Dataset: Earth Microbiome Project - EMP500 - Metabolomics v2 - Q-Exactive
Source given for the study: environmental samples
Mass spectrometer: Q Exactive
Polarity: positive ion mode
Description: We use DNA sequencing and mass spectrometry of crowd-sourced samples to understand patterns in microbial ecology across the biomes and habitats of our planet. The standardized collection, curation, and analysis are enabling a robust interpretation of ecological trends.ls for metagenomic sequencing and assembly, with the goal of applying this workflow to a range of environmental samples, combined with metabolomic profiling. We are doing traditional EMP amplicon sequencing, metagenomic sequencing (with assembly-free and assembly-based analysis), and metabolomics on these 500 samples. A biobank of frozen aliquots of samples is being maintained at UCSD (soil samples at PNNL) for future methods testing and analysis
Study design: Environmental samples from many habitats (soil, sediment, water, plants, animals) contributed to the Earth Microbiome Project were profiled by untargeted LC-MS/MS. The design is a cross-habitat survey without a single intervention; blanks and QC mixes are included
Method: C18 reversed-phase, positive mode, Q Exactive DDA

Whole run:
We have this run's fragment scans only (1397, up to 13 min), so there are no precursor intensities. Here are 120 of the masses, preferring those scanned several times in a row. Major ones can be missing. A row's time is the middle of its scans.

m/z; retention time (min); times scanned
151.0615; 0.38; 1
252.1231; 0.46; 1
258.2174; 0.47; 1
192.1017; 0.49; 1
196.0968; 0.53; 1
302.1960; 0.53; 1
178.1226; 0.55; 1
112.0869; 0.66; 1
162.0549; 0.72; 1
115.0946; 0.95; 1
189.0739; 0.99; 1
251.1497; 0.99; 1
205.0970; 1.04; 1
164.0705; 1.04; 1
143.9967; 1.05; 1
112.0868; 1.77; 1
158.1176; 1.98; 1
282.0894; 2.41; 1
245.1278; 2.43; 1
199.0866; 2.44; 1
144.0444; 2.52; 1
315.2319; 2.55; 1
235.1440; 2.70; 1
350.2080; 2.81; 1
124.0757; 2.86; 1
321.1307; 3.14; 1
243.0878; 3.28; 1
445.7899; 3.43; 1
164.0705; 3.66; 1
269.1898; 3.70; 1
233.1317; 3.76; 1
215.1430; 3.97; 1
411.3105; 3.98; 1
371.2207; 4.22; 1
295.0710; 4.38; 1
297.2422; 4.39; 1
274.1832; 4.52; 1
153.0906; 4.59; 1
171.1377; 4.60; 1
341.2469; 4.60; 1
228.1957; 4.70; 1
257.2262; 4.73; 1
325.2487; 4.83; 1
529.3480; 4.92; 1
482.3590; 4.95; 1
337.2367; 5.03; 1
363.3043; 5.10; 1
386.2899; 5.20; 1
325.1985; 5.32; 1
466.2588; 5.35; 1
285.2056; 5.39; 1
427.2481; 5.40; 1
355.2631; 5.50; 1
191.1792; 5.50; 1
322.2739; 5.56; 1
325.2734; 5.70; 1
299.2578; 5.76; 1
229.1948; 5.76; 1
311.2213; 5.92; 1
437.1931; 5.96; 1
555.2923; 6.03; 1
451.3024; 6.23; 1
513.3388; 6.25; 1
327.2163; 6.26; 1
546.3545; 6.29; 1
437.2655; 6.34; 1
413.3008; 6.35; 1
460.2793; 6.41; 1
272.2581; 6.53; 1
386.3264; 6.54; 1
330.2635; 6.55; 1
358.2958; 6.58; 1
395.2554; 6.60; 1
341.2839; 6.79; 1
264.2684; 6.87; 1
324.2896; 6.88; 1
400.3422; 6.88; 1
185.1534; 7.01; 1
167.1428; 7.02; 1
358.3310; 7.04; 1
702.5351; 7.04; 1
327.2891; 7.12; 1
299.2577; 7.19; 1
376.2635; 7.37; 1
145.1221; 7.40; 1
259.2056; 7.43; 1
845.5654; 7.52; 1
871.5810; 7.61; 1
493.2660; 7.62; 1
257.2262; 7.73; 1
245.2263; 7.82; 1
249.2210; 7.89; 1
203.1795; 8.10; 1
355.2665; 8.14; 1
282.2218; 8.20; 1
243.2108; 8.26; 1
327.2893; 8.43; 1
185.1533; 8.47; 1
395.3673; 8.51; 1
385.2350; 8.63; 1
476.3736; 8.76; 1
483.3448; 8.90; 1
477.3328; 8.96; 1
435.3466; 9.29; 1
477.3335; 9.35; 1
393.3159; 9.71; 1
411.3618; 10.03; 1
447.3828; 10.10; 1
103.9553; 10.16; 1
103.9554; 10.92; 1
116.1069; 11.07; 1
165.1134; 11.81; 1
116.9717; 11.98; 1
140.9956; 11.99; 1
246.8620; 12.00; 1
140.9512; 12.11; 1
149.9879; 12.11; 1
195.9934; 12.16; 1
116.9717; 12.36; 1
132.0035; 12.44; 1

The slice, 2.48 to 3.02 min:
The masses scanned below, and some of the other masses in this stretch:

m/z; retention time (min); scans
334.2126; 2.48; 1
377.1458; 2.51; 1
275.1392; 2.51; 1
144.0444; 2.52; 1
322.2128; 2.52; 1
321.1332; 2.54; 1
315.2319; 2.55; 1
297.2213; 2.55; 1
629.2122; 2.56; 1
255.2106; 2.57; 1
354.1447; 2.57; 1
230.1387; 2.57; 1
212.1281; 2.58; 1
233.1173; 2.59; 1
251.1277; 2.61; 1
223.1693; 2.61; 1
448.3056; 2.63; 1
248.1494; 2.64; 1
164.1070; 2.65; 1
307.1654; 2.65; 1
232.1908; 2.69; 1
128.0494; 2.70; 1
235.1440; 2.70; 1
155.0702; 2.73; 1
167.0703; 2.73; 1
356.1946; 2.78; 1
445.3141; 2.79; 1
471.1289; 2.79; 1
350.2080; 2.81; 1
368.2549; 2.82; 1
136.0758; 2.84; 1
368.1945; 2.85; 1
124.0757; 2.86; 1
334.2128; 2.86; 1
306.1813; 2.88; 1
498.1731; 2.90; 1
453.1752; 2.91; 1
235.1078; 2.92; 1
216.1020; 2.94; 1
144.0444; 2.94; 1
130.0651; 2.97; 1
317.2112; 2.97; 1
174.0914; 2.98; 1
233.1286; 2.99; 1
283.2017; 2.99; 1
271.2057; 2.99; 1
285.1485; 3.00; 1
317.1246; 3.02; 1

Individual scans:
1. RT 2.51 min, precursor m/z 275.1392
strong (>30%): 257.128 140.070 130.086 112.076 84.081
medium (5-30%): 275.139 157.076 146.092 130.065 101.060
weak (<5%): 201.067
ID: Likely formula C15H18N2O3 ([M+H]+, ion C15H19N2O3+). Confidence 0.96.
Structure candidates for C15H18N2O3 [M+H]+, most likely first:
- O=C(O)CCCCNCC(=O)c1c[nH]c2ccccc12 (in silico) (0.10)
- something else (0.90)
Peaks:
- 275.139: precursor
- 257.128: C15H17N2O2+ (H2O lost)
- 157.076: C10H9N2+
- 140.070: C7H10NO2+
- 130.086: C6H12NO2+
- 130.065: C9H8N+
- 112.076: C6H10NO+
- 101.060: C5H9O2+
- 84.081: C5H10N+

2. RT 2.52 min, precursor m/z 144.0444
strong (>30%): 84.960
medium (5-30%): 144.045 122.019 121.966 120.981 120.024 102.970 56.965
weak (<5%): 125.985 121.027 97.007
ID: Best ion formula, uncertain: C9H6NO+. A better scan would help confirm this. Much of the strong signal is not assigned to this ion.

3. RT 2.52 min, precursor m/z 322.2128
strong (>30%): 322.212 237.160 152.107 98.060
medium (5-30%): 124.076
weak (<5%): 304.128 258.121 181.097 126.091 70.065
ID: Likely formula C17H27N3O3 ([M+H]+, ion C17H28N3O3+). Confidence 0.72.
Peaks:
- 322.212: precursor
- 237.160: C13H21N2O2+ (C4H7NO lost)
- 152.107: C9H14NO+
- 124.076: C7H10NO+
- 98.060: C5H8NO+
- 70.065: C4H8N+

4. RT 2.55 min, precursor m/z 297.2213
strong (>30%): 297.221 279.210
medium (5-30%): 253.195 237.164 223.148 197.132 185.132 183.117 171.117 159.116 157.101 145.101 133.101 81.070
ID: Composition C21H29O+; not identified further. Confidence 0.96.
Peaks:
- 297.221: precursor
- 279.210: C21H27+ (H2O lost)
- 253.195: C19H25+ (C2H4O lost)
- 237.164: C18H21+ (C3H8O lost)
- 223.148: C17H19+ (C4H10O lost)
- 197.132: C15H17+
- 185.132: C14H17+
- 183.117: C14H15+
- 171.117: C13H15+
- 159.116: C12H15+
- 157.101: C12H13+
- 145.101: C11H13+
- 133.101: C10H13+
- 81.070: C6H9+

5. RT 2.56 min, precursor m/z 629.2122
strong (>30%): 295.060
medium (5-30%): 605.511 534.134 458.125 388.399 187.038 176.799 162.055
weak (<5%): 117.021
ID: Ranked ion formulas (unconfirmed): C34H33N2O10+ 0.31.

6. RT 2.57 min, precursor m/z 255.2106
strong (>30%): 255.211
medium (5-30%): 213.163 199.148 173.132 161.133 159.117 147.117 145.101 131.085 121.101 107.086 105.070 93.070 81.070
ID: Precursor loses C3H6 to 213.163, C4H8 to 199.148. Fragments with one fitting formula: 173.132 C13H17+, 161.133 C12H17+, 159.117 C12H15+, 147.117 C11H15+, 145.101 C11H13+, 131.085 C10H11+, 107.086 C8H11+, 105.070 C8H9+, 93.070 C7H9+, 81.070 C6H9+.

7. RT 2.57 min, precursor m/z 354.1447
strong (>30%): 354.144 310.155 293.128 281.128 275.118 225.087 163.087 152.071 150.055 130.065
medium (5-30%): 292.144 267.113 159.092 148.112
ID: Likely formula C19H19N3O4 ([M+H]+, ion C19H20N3O4+). Confidence 0.86.
Structure candidates for C19H19N3O4 [M+H]+, most likely first:
- Cc1ncc(CO)c(C2NC(C(=O)O)Cc3c2[nH]c2ccccc32)c1O (0.46)
- Cc1ncc(CO)c(C=NC(Cc2c[nH]c3ccccc23)C(=O)O)c1O (0.09)
- O=C(O)C1=CC(=CC=NC(Cc2c[nH]c3ccccc23)C(=O)O)CCN1 (0.03)
- something else (0.42)
Peaks:
- 354.144: precursor
- 310.155: C18H20N3O2+ (CO2 lost)
- 293.128: C18H17N2O2+ (CH3NO2 lost)
- 292.144: C18H18N3O+ (CH2O3 lost)
- 281.128: C17H17N2O2+ (C2H3NO2 lost)
- 275.118: C18H15N2O+ (CH5NO3 lost)
- 267.113: C16H15N2O2+ (C3H5NO2 lost)
- 225.087: C10H13N2O4+
- 163.087: C9H11N2O+
- 159.092: C10H11N2+
- 152.071: C8H10NO2+
- 150.055: C8H8NO2+
- 148.112: C10H14N+
- 130.065: C9H8N+

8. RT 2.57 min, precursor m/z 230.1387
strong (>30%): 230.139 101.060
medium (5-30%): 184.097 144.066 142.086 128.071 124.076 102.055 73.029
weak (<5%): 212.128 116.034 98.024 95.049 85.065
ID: Composition C11H20NO4+; not identified further. Confidence 1.00.
Peaks:
- 230.139: precursor
- 212.128: C11H18NO3+ (H2O lost)
- 184.097: C9H14NO3+ (C2H6O lost)
- 144.066: C6H10NO3+ (C5H10O lost)
- 142.086: C7H12NO2+ (C4H8O2 lost)
- 128.071: C6H10NO2+
- 124.076: C7H10NO+
- 116.034: C4H6NO3+
- 102.055: C4H8NO2+
- 101.060: C5H9O2+
- 98.024: C4H4NO2+
- 95.049: C6H7O+
- 85.065: C5H9O+
- 73.029: C3H5O2+

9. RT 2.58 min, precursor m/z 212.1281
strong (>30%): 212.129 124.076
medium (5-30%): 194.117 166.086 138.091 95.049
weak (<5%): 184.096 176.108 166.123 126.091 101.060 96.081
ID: Composition C11H18NO3+; not identified further. Confidence 1.00.
Peaks:
- 212.129: precursor
- 194.117: C11H16NO2+ (H2O lost)
- 176.108: C11H14NO+ (2 H2O lost)
- 166.086: C9H12NO2+ (C2H6O lost)
- 138.091: C8H12NO+ (C3H6O2 lost)
- 126.091: C7H12NO+ (C4H6O2 lost)
- 124.076: C7H10NO+ (C4H8O2 lost)
- 95.049: C6H7O+

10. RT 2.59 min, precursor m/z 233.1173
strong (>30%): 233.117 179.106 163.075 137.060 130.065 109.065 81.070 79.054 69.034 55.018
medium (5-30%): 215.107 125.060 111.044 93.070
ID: Composition C14H17O3+; not identified further. Confidence 0.99.
Peaks:
- 233.117: precursor
- 215.107: C14H15O2+ (H2O lost)
- 179.106: C11H15O2+ (C3H2O lost)
- 163.075: C10H11O2+ (C4H6O lost)
- 137.060: C8H9O2+ (C6H8O lost)
- 125.060: C7H9O2+
- 111.044: C6H7O2+
- 109.065: C7H9O+
- 93.070: C7H9+
- 81.070: C6H9+
- 79.054: C6H7+
- 69.034: C4H5O+
- 55.018: C3H3O+

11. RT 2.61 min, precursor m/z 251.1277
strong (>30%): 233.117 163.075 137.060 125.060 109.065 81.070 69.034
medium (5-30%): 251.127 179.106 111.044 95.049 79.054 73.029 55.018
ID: Composition C14H19O4+; not identified further. Confidence 0.99.
Peaks:
- 251.127: precursor
- 233.117: C14H17O3+ (H2O lost)
- 179.106: C11H15O2+ (C3H4O2 lost)
- 163.075: C10H11O2+ (C4H8O2 lost)
- 137.060: C8H9O2+
- 125.060: C7H9O2+
- 111.044: C6H7O2+
- 109.065: C7H9O+
- 95.049: C6H7O+
- 81.070: C6H9+
- 79.054: C6H7+
- 73.029: C3H5O2+
- 69.034: C4H5O+
- 55.018: C3H3O+

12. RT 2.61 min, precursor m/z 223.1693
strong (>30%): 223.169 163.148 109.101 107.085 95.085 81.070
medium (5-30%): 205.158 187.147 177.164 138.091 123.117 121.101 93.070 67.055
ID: Composition C14H23O2+; not identified further. Confidence 1.00.
Peaks:
- 223.169: precursor
- 205.158: C14H21O+ (H2O lost)
- 187.147: C14H19+ (2 H2O lost)
- 177.164: C13H21+ (CH2O2 lost)
- 163.148: C12H19+ (C2H4O2 lost)
- 123.117: C9H15+
- 109.101: C8H13+
- 107.085: C8H11+
- 95.085: C7H11+
- 93.070: C7H9+
- 81.070: C6H9+
- 67.055: C5H7+

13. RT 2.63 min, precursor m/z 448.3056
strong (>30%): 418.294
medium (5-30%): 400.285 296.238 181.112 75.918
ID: Best ion formula, uncertain: C26H42NO5+. Confidence 0.74.
Structure candidates for C26H43NO6 [M+H-H2O]+, most likely first:
- glycocholic acid, CC(CCC(=O)NCC(=O)O)C1CCC2C3C(O)CC4CC(O)CCC4(C)C3CC(O)C12C (0.27)
- something else (0.73)
Peaks:
- 418.294: C25H40NO4+ (CH2O lost)
- 400.285: C25H38NO3+ (CH4O2 lost)
- 296.238: C21H30N+

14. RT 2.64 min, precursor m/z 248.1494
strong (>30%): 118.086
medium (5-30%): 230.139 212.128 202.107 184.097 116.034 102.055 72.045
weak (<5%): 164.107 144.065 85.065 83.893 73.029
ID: Likely CCOC(=O)CCNC(=O)C(O)C(C)(C)CO (C11H21NO5, [M+H]+). Confidence 0.73.
Structure candidates for C11H21NO5 [M+H]+, most likely first:
- CCOC(=O)CCNC(=O)C(O)C(C)(C)CO (0.73)
- something else (0.27)
Peaks:
- 230.139: C11H20NO4+ (H2O lost)
- 212.128: C11H18NO3+ (2 H2O lost)
- 202.107: C9H16NO4+ (C2H6O lost)
- 184.097: C9H14NO3+
- 164.107: C10H14NO+
- 144.065: C6H10NO3+
- 118.086: C5H12NO2+
- 116.034: C4H6NO3+
- 102.055: C4H8NO2+
- 72.045: C3H6NO+

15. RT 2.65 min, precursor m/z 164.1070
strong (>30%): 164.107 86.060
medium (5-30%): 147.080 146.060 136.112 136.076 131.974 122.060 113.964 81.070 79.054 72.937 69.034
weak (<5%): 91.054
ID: Best ion formula, uncertain: C10H14NO+. Confidence 0.87.
Peaks:
- 164.107: precursor
- 147.080: C10H11O+ (NH3 lost)
- 136.112: C9H14N+ (CO lost)
- 136.076: C8H10NO+ (C2H4 lost)
- 122.060: C7H8NO+ (C3H6 lost)
- 91.054: C7H7+ (C3H7NO lost)
- 86.060: C4H8NO+ (C6H6 lost)
- 81.070: C6H9+ (C4H5NO lost)
- 79.054: C6H7+ (C4H7NO lost)
- 69.034: C4H5O+ (C6H9N lost)

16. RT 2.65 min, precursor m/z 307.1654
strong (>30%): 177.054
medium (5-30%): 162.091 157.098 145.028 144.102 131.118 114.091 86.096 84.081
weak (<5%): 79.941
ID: [M+H]+ of N-(4-acetamidobutyl)-3-(4-hydroxy-3-methoxyphenyl)prop-2-enamide (C16H22N2O4); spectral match. COc1cc(C=CC(=O)NCCCCNC(C)=O)ccc1O Isomers are not excluded. Class: Phenylpropanoids and polyketides / Cinnamic acids and derivatives.
Peaks:
- 177.054: C10H9O3+ feruloyl acylium
- 157.098: C7H13N2O2+
- 145.028: C9H5O2+
- 131.118: C6H15N2O+
- 114.091: C6H12NO+

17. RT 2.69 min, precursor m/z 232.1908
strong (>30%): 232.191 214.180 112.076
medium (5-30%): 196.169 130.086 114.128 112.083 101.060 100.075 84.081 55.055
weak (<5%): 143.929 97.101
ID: Likely formula C12H25NO3 ([M+H]+, ion C12H26NO3+). Confidence 0.99.
Peaks:
- 232.191: precursor
- 214.180: C12H24NO2+ (H2O lost)
- 196.169: C12H22NO+ (2 H2O lost)
- 130.086: C6H12NO2+
- 114.128: C7H16N+
- 112.076: C6H10NO+
- 101.060: C5H9O2+
- 100.075: C5H10NO+
- 97.101: C7H13+
- 84.081: C5H10N+
- 55.055: C4H7+

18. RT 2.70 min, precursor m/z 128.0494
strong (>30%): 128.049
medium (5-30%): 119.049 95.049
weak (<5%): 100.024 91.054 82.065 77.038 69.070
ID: Best ion formula, uncertain: C9H6N+. This ion alone may not settle the call.

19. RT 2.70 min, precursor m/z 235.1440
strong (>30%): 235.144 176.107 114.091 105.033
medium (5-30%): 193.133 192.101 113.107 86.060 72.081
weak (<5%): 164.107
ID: Likely formula C13H18N2O2 ([M+H]+, ion C13H19N2O2+). Confidence 0.99. Likely class: Benzene and substituted derivatives.
Structure candidates for C13H18N2O2 [M+H]+, most likely first:
- CC(=O)NCCCCNC(=O)c1ccccc1 (in silico) (0.23)
- something else (0.77)
Peaks:
- 235.144: precursor
- 193.133: C11H17N2O+ (C2H2O lost)
- 192.101: C11H14NO2+ (C2H5N lost)
- 176.107: C11H14NO+ (C2H5NO lost)
- 114.091: C6H12NO+
- 113.107: C6H13N2+
- 105.033: C7H5O+
- 86.060: C4H8NO+
- 72.081: C4H10N+

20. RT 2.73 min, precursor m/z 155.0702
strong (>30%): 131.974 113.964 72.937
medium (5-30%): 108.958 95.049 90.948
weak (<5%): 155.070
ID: Composition C8H11O3+; not identified further. Much of the strong signal is not assigned to this ion.

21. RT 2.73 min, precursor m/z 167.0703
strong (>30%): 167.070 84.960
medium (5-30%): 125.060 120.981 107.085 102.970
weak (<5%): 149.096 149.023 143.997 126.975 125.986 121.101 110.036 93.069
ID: Likely formula C9H10O3 ([M+H]+, ion C9H11O3+). Much of the strong signal is not assigned to this ion.

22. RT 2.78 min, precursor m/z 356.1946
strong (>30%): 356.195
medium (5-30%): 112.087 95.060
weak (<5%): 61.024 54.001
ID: Likely formula C18H27N3O3 ([M+Na]+, ion C18H27N3NaO3+). This ion alone may not settle the call. Confidence 0.82.
Peaks:
- 356.195: precursor
- 112.087: C5H10N3+
- 95.060: C5H7N2+

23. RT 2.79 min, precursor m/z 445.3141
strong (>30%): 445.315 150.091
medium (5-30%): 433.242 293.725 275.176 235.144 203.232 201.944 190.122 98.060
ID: Fragments with one fitting formula: 150.091 C9H12NO+, 98.060 C5H8NO+.

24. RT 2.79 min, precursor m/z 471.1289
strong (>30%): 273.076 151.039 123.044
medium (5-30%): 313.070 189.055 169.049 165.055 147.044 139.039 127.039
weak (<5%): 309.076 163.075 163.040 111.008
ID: Best ion formula, uncertain: C24H23O10+. Confidence 0.82.
Peaks:
- 313.070: C17H13O6+
- 273.076: C15H13O5+
- 189.055: C11H9O3+
- 169.049: C8H9O4+
- 165.055: C9H9O3+
- 151.039: C8H7O3+
- 147.044: C9H7O2+
- 139.039: C7H7O3+
- 127.039: C6H7O3+
- 123.044: C7H7O2+

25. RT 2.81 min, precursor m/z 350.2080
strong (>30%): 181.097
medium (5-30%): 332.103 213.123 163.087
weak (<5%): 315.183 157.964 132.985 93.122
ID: Best ion formula, uncertain: C18H28N3O4+. A better scan would help confirm this. Confidence 0.67.
Structure candidates for C18H27N3O4 [M+H]+, most likely first:
- Phe-Ile-Ala, CCC(C)C(NC(=O)C(N)Cc1ccccc1)C(=O)NC(C)C(=O)O (0.04)
- Leu-Phe-Ala, CC(C)CC(N)C(=O)NC(Cc1ccccc1)C(=O)NC(C)C(=O)O (0.04)
- Ile-Phe-Ala, CCC(C)C(N)C(=O)NC(Cc1ccccc1)C(=O)NC(C)C(=O)O (0.03)
- something else (0.89)
Peaks:
- 213.123: C10H17N2O3+
- 181.097: C9H13N2O2+
- 163.087: C9H11N2O+

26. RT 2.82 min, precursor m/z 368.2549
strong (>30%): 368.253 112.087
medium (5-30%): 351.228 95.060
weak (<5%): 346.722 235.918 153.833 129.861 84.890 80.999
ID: Ranked ion formulas (unconfirmed): C19H34N3O4+ 0.69. The first would be C19H33N3O4 as [M+H]+. If C19H34N3O4+: fragment formulas: 351.228 C19H31N2O4+, 112.087 C5H10N3+, 95.060 C5H7N2+. Precursor loses NH3 to 351.228.

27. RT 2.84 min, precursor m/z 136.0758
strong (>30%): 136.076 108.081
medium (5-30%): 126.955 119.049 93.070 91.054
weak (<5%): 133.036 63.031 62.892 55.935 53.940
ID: Composition C8H10NO+; not identified further. Confidence 1.00.
Peaks:
- 136.076: precursor
- 119.049: C8H7O+ (NH3 lost)
- 108.081: C7H10N+ (CO lost)
- 93.070: C7H9+ (HNCO lost)
- 91.054: C7H7+ (CH3NO lost)

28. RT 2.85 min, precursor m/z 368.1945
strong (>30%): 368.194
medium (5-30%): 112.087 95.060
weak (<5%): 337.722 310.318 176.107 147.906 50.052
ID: Fragments with one fitting formula: 112.087 C5H10N3+, 95.060 C5H7N2+.

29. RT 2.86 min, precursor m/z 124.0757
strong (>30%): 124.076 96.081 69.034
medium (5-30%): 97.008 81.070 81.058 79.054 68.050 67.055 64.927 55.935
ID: Composition C7H10NO+; not identified further. Confidence 1.00.
Peaks:
- 124.076: precursor
- 96.081: C6H10N+ (CO lost)
- 81.070: C6H9+ (HNCO lost)
- 79.054: C6H7+ (CH3NO lost)
- 69.034: C4H5O+ (C3H5N lost)
- 68.050: C4H6N+ (C3H4O lost)
- 67.055: C5H7+ (C2H3NO lost)

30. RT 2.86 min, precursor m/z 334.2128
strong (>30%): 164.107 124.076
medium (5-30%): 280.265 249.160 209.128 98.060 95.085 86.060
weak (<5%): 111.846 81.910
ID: Likely formula C18H27N3O3 ([M+H]+, ion C18H28N3O3+). Confidence 0.92.
Structure candidates for C18H27N3O3 [M+H]+, most likely first:
- O=C1CCCN1C=CCC(CCN1CCCC1=O)N1CCCC1=O (in silico) (0.07)
- O=C1CCCN1C1CC(N2CCCC2=O)CC(N2CCCC2=O)C1 (in silico) (0.03)
- something else (0.90)
Peaks:
- 249.160: C14H21N2O2+ (C4H7NO lost)
- 209.128: C11H17N2O2+
- 164.107: C10H14NO+
- 124.076: C7H10NO+
- 98.060: C5H8NO+
- 95.085: C7H11+
- 86.060: C4H8NO+

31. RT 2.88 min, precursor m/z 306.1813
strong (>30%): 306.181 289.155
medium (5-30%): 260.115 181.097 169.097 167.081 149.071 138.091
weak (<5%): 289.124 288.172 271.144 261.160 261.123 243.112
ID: Best ion formula, uncertain: C16H24N3O3+. Confidence 0.86.
Peaks:
- 306.181: precursor
- 289.155: C16H21N2O3+ (NH3 lost)
- 271.144: C16H19N2O2+ (H2O + NH3 lost)
- 261.160: C15H21N2O2+ (CH3NO lost)
- 261.123: C14H17N2O3+ (C2H7N lost)
- 260.115: C14H16N2O3+•
- 243.112: C14H15N2O2+
- 181.097: C9H13N2O2+
- 169.097: C8H13N2O2+
- 167.081: C8H11N2O2+
- 149.071: C8H9N2O+
- 138.091: C8H12NO+

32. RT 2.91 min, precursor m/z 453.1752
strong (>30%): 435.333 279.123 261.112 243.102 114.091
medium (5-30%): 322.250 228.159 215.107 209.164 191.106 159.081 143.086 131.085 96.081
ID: Best ion formula, uncertain: C22H29O10+. Confidence 0.83.
Peaks:
- 279.123: C15H19O5+
- 261.112: C15H17O4+
- 215.107: C14H15O2+
- 191.106: C12H15O2+
- 159.081: C11H11O+
- 143.086: C11H11+
- 131.085: C10H11+

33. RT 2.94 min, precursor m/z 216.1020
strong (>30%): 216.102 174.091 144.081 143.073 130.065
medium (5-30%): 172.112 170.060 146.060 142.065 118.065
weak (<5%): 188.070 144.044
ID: Composition C13H14NO2+; not identified further. Confidence 1.00.
Peaks:
- 216.102: precursor
- 188.070: C11H10NO2+ (C2H4 lost)
- 174.091: C11H12NO+ (C2H2O lost)
- 172.112: C12H14N+ (CO2 lost)
- 170.060: C11H8NO+ (C2H6O lost)
- 146.060: C9H8NO+ (C4H6O lost)
- 144.081: C10H10N+ (C3H4O2 lost)
- 143.073: C10H9N+•
- 142.065: C10H8N+ (C3H6O2 lost)
- 130.065: C9H8N+ (C4H6O2 lost)
- 118.065: C8H8N+ (C5H6O2 lost)

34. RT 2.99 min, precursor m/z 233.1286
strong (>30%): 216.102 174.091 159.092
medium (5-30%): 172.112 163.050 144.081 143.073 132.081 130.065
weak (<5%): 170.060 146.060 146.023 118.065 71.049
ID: C13H16N2O2, seen as [M+H]+. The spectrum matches Tryptophan ethyl ester, CCOC(=O)C(N)Cc1c[nH]c2ccccc12 (MSI level 2). No standard was run, so an isomer is possible. Compound class: Organic acids and derivatives > Carboxylic acids and derivatives.
Peaks:
- 216.102: C13H14NO2+ (NH3 lost)
- 174.091: C11H12NO+ (C2H5NO lost)
- 172.112: C12H14N+ (CH3NO2 lost)
- 170.060: C11H8NO+
- 159.092: C10H11N2+ tryptophan immonium
- 146.060: C9H8NO+ (C4H9NO lost)
- 144.081: C10H10N+ (C3H7NO2 lost)
- 143.073: C10H9N+•
- 132.081: C9H10N+
- 130.065: C9H8N+ indolylmethyl (quinolinium)
- 118.065: C8H8N+

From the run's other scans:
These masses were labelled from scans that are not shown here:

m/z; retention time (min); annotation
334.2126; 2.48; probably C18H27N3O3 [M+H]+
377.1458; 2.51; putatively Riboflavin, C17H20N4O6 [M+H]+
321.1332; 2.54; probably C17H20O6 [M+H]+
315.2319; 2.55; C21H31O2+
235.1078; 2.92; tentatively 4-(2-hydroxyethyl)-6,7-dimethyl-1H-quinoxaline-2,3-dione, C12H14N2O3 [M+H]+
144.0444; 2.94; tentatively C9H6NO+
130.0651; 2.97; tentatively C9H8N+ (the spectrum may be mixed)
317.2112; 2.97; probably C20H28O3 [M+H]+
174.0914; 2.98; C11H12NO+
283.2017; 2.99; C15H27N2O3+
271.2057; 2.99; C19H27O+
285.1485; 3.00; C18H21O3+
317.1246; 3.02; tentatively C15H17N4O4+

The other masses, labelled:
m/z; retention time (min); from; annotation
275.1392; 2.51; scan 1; probably C15H18N2O3 [M+H]+
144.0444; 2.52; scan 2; tentatively C9H6NO+ (the spectrum may be mixed)
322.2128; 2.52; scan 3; probably C17H27N3O3 [M+H]+
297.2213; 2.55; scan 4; C21H29O+
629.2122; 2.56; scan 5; unknown
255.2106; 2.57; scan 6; unknown
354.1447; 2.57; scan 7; probably C19H19N3O4 [M+H]+
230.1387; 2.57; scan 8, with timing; probably [M+H-H2O]+ of the molecule that gives 248.1494 (likely CCOC(=O)CCNC(=O)C(O)C(C)(C)CO)
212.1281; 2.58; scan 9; C11H18NO3+
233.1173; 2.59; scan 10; C14H17O3+
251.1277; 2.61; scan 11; C14H19O4+
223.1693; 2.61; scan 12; C14H23O2+
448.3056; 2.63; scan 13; tentatively C26H42NO5+
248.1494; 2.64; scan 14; likely CCOC(=O)CCNC(=O)C(O)C(C)(C)CO, C11H21NO5 [M+H]+
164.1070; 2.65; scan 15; tentatively C10H14NO+
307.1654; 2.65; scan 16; putatively N-(4-acetamidobutyl)-3-(4-hydroxy-3-methoxyphenyl)prop-2-enamide, C16H22N2O4 [M+H]+
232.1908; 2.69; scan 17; probably C12H25NO3 [M+H]+
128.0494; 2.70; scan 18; tentatively C9H6N+
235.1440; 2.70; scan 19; probably C13H18N2O2 [M+H]+
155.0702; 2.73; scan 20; probably C8H11O3+ (the spectrum may be mixed)
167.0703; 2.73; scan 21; probably C9H10O3 [M+H]+ (the spectrum may be mixed)
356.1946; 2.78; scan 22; probably C18H27N3O3 [M+Na]+
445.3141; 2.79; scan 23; unknown
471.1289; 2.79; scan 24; tentatively C24H23O10+
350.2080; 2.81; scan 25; tentatively C18H28N3O4+
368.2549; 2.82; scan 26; unknown
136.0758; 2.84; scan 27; C8H10NO+
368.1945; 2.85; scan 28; unknown
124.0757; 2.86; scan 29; C7H10NO+
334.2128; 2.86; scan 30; probably C18H27N3O3 [M+H]+
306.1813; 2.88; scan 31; tentatively C16H24N3O3+
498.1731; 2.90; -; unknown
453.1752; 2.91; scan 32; tentatively C22H29O10+
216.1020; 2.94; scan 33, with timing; probably [M+H-NH3]+ of the molecule that gives 233.1286 (putatively Tryptophan ethyl ester)
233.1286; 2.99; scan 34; putatively Tryptophan ethyl ester, C13H16N2O2 [M+H]+

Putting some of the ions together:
- At 2.64 min, 2 masses probably come from one molecule, likely CCOC(=O)CCNC(=O)C(O)C(C)(C)CO (C11H21NO5): 248.1494 [M+H]+ and 230.1387 [M+H-H2O]+.
- At 2.99 min, 2 masses probably come from one molecule, putatively Tryptophan ethyl ester (C13H16N2O2): 233.1286 [M+H]+ and 216.1020 [M+H-NH3]+.